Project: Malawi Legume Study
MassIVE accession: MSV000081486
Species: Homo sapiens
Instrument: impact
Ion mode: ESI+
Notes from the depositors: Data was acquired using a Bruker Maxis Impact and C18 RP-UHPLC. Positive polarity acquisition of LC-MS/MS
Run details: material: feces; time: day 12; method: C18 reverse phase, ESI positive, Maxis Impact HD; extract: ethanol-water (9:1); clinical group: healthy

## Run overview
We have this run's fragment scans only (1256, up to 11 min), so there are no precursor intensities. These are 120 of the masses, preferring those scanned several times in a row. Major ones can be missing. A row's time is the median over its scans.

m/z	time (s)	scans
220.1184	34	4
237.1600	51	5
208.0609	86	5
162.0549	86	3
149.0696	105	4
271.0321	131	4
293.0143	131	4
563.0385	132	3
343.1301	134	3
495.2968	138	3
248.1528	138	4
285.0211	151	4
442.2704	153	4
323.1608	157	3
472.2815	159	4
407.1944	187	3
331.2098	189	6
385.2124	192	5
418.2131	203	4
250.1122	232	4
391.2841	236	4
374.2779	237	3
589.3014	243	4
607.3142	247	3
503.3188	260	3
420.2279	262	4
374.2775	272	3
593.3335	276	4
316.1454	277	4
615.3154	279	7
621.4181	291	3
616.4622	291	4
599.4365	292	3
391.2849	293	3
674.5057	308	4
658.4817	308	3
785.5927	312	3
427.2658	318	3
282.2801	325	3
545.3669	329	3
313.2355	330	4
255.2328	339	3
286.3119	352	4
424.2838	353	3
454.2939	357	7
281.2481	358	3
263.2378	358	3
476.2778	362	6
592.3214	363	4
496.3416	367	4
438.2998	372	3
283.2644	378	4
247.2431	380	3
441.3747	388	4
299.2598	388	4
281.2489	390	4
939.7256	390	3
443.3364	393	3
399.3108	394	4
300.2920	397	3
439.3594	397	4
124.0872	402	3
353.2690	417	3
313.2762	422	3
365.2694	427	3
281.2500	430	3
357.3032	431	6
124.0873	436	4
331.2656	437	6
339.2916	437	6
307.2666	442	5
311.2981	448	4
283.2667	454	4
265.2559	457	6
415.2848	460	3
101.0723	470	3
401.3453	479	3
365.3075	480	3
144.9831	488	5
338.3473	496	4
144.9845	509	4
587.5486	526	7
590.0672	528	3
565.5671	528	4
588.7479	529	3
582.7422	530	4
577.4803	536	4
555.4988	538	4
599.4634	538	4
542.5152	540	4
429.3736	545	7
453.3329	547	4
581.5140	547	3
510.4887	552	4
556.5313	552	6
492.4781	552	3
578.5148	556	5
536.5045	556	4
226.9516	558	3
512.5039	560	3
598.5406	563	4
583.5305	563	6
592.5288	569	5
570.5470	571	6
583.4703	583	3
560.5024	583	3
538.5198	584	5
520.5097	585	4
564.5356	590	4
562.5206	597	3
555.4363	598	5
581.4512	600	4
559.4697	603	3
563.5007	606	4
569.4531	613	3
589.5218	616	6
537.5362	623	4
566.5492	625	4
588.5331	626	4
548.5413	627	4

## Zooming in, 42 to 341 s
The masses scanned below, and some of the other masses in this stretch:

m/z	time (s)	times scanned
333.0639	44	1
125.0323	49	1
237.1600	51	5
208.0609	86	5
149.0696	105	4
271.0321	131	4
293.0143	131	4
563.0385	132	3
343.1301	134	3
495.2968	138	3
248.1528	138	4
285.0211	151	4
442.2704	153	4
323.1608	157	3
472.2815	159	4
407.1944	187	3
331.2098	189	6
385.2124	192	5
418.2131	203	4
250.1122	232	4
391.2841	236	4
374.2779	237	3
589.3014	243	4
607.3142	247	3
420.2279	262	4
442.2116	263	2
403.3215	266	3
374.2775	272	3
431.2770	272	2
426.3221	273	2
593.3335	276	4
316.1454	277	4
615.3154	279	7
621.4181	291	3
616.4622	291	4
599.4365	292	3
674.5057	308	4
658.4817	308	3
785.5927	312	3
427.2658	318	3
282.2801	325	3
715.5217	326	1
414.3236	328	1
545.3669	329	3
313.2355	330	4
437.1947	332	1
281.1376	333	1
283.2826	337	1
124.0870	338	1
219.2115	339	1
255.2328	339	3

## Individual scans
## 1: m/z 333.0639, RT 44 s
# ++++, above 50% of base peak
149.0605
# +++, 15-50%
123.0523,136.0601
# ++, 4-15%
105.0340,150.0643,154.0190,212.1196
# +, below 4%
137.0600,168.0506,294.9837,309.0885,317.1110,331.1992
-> Formula candidates: C16H14ClN2O4+, score 0.09. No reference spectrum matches.

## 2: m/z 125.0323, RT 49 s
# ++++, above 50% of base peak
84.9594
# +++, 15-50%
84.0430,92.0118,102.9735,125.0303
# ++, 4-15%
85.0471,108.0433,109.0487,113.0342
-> Formula: undetermined. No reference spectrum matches.

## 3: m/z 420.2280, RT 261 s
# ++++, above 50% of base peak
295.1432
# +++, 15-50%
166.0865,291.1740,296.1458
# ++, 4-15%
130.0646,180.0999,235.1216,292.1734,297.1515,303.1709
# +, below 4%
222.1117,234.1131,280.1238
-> Best ion formula, uncertain: C25H30N3O3+.
Peak assignments: m/z 130.0646 C9H8N+ | m/z 166.0865 C9H12NO2+ | m/z 235.1216 C16H15N2+ | m/z 291.1740 C21H23O+ | m/z 295.1432 C18H19N2O2+ | m/z 303.1709 C17H23N2O3+

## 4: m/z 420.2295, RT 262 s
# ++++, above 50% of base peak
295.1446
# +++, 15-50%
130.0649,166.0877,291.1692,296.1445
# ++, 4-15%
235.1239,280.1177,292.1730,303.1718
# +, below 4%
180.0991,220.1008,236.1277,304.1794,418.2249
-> Best ion formula, uncertain: C25H30N3O3+.
Peak assignments: m/z 130.0649 C9H8N+ | m/z 235.1239 C16H15N2+ | m/z 291.1692 C16H23N2O3+ | m/z 295.1446 C18H19N2O2+ | m/z 296.1445 C22H18N+ | m/z 303.1718 C17H23N2O3+

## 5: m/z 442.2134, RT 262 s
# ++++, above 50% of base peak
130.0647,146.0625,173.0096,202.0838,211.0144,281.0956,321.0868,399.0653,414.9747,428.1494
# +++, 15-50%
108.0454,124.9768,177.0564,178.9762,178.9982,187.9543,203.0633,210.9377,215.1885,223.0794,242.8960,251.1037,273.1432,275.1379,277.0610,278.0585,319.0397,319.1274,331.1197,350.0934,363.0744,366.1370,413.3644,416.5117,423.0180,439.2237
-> Best ion formula, uncertain: C25H29N3NaO3+. Another ion of the same compound would help confirm this.

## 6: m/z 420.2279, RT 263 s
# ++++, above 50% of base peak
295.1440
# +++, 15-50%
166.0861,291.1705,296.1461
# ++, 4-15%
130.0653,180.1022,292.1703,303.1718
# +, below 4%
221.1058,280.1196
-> Best ion formula, uncertain: C25H30N3O3+.
Peak assignments: m/z 130.0653 C9H8N+ | m/z 166.0861 C9H12NO2+ | m/z 180.1022 C10H14NO2+ | m/z 291.1705 C16H23N2O3+ | m/z 292.1703 C20H22NO+ | m/z 295.1440 C18H19N2O2+ | m/z 303.1718 C17H23N2O3+

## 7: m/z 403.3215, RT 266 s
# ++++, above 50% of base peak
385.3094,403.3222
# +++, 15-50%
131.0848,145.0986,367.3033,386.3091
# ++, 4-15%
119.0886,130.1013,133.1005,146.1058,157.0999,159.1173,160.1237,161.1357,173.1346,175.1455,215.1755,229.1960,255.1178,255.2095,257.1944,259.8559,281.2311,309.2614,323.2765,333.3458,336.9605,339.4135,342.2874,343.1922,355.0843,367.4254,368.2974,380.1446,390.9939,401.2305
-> Ion formula C26H43O3+; adduct and structure open.

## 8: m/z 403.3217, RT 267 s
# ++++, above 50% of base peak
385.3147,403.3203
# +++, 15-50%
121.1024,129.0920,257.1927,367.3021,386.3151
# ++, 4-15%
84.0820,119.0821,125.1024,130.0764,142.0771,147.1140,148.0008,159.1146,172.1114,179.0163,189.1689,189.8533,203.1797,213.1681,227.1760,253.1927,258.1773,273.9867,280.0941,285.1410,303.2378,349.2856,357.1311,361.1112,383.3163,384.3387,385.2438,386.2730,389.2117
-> Best ion formula, uncertain: C26H43O3+.

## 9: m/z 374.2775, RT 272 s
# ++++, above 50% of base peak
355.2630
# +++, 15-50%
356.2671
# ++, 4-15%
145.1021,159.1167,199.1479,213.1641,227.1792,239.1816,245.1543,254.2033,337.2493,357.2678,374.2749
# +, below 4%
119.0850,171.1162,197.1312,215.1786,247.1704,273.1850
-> Formula candidates: C22H36N3O2+, score 0.70. If right, neutral C22H35N3O2, [M+H]+. Assuming C22H36N3O2+: assigned ions: 245.1543 C16H21O2+, 227.1792 C17H23+, 213.1641 C16H21+, 199.1479 C15H19+, 159.1167 C12H15+, 145.1021 C11H13+. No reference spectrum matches.

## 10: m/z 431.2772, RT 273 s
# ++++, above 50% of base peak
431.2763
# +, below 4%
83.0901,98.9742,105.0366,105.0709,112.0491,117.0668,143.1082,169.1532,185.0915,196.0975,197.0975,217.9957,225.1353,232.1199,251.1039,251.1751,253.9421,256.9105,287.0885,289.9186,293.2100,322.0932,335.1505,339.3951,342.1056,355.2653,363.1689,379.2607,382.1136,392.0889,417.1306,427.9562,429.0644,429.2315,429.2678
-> Best ion formula, uncertain: C24H40NaO5+. This scan alone may not settle the call.

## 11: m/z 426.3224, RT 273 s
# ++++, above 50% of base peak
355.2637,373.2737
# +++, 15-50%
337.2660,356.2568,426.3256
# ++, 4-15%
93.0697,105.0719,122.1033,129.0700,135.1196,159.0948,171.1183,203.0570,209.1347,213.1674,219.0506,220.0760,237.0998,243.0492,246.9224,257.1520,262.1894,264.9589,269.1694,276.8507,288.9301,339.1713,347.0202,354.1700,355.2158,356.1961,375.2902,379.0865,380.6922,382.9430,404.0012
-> Tentatively cholic acid, CC(CCC(=O)O)C1CCC2C3C(O)CC4CC(O)CCC4(C)C3CC(O)C12C or a related isomer (C24H40O5, [M+NH4]+).
Peak assignments: m/z 93.0697 C7H9+ | m/z 129.0700 C10H9+ | m/z 355.2637 C24H35O2+ | m/z 356.2568 C23H34NO2+ | m/z 373.2737 C24H37O3+ | m/z 426.3256 C24H44NO5+ precursor
Ranked candidates for C24H40O5 [M+NH4]+: cholic acid, CC(CCC(=O)O)C1CCC2C3C(O)CC4CC(O)CCC4(C)C3CC(O)C12C 36% | 1,3,12-Trihydroxycholan-24-oic acid, CC(CCC(=O)O)C1CCC2C3CCC4CC(O)CC(O)C4(C)C3CC(O)C12C 4% | none of these 60%

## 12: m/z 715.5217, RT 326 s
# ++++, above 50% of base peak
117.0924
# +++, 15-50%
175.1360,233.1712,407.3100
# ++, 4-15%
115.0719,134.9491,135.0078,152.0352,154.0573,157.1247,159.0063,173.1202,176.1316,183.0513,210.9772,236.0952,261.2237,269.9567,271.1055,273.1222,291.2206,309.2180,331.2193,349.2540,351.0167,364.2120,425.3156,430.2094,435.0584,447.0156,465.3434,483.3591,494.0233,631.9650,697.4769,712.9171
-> Ion formula C36H75O13+; adduct and structure open. This scan alone may not settle the call.

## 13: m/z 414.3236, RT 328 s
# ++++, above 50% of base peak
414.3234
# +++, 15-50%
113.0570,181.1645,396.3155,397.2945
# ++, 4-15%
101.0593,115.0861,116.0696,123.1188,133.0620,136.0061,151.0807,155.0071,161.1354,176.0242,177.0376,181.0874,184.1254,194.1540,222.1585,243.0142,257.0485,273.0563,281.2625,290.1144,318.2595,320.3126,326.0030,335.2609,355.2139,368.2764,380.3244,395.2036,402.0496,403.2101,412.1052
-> By mass alone: 116.0696 C5H10NO2+, 115.0861 C5H11N2O+. Formula: undetermined. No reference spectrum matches.

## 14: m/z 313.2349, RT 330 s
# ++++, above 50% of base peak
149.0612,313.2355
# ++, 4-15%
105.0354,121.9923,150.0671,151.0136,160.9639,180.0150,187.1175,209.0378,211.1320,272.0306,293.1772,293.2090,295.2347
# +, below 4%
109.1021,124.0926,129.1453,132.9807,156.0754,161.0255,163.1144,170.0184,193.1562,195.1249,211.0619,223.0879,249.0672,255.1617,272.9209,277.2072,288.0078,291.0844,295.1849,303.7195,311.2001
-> Best ion formula, uncertain: C18H33O4+. This scan alone may not settle the call.

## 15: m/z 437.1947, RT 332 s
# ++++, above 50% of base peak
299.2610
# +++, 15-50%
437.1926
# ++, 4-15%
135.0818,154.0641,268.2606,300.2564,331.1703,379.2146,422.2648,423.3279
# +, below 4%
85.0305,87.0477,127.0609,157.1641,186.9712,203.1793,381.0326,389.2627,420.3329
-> Best ion formula, uncertain: C24H30NaO6+. This scan alone may not settle the call. Some main peaks are unassigned, so the spectrum may be mixed.

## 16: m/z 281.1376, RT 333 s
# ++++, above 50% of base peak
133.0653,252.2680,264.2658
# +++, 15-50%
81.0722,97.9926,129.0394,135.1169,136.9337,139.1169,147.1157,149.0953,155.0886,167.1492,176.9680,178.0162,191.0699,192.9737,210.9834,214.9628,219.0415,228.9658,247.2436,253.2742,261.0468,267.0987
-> Best ion formula, uncertain: C15H21O5+. This scan alone may not settle the call. Some main peaks are unassigned, so the spectrum may be mixed.

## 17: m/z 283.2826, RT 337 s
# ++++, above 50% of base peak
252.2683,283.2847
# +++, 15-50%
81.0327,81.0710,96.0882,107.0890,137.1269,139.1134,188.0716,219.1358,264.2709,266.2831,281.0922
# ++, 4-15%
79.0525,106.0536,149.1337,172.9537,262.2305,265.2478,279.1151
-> Best ion formula, uncertain: C18H36NO+. What was isolated is the M+1 isotope of that ion.

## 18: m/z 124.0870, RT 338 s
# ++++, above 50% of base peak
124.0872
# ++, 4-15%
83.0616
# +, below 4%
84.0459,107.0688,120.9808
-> Best ion formula, uncertain: C6H10N3+.

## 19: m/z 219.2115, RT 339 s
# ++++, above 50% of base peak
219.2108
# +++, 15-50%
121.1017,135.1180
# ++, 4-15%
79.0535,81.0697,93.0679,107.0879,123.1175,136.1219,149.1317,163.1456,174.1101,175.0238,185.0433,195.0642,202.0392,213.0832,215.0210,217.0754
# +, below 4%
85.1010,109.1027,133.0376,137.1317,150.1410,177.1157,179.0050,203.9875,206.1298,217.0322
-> Ion formula C16H27+; adduct and structure open.

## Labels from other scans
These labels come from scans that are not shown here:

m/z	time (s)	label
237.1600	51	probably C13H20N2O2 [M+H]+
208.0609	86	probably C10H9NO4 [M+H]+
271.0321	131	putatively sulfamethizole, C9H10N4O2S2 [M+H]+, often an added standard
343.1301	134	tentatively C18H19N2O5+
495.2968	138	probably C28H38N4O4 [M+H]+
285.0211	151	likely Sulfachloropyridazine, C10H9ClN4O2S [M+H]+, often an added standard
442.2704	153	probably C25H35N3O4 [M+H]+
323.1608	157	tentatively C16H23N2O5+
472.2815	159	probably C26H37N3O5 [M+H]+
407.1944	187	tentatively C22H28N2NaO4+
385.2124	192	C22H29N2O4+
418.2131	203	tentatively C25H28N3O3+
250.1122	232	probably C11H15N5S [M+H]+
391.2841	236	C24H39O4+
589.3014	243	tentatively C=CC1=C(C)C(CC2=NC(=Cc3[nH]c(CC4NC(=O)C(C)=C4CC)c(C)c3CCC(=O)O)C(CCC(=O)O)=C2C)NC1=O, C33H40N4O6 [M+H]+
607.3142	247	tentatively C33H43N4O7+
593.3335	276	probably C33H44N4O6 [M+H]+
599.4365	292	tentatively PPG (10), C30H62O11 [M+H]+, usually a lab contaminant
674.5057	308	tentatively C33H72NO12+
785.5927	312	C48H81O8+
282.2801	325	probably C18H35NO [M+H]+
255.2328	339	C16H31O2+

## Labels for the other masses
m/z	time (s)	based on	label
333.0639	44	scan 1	not assigned
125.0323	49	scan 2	not assigned
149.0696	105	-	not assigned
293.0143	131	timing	probably [M+Na]+ of the molecule that gives 271.0321 (putatively sulfamethizole), often an added standard
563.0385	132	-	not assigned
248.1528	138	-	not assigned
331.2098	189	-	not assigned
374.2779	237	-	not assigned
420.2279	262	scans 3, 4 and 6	tentatively C25H30N3O3+
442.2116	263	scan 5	tentatively C25H29N3NaO3+
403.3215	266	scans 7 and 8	probably C26H43O3+
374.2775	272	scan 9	not assigned
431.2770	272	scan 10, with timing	probably [M+Na]+ of the molecule that gives 426.3221 (tentatively cholic acid or an isomer)
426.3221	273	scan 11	tentatively cholic acid or an isomer, C24H40O5 [M+NH4]+
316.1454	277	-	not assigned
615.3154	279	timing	probably [M+Na]+ of the molecule that gives 593.3335 (C33H44N4O6)
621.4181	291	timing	probably [M+Na]+ of the molecule that gives 599.4365 (tentatively PPG (10)), usually a lab contaminant
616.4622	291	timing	probably [M+NH4]+ of the molecule that gives 599.4365 (tentatively PPG (10)), usually a lab contaminant
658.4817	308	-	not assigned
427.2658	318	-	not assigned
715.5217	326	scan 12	probably C36H75O13+
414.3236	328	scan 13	not assigned
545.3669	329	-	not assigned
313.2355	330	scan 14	tentatively C18H33O4+
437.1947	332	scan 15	tentatively C24H30NaO6+ (the spectrum may be mixed)
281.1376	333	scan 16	tentatively C15H21O5+ (the spectrum may be mixed)
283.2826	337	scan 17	perhaps an isotope peak of C18H36NO+
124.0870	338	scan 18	tentatively C6H10N3+
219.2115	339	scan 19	probably C16H27+

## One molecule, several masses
- At 131 s, 2 masses probably come from one molecule, putatively sulfamethizole (C9H10N4O2S2), often an added standard: 271.0321 [M+H]+ and 293.0143 [M+Na]+.
- At 273 s, 2 masses probably come from one molecule, tentatively cholic acid or an isomer (C24H40O5): 426.3221 [M+NH4]+ and 431.2770 [M+Na]+.
- At 276 s, 2 masses probably come from one molecule, C33H44N4O6: 593.3335 [M+H]+ and 615.3154 [M+Na]+.
- At 292 s, 3 masses probably come from one molecule, tentatively PPG (10) (C30H62O11), usually a lab contaminant: 599.4365 [M+H]+, 621.4181 [M+Na]+ and 616.4622 [M+NH4]+.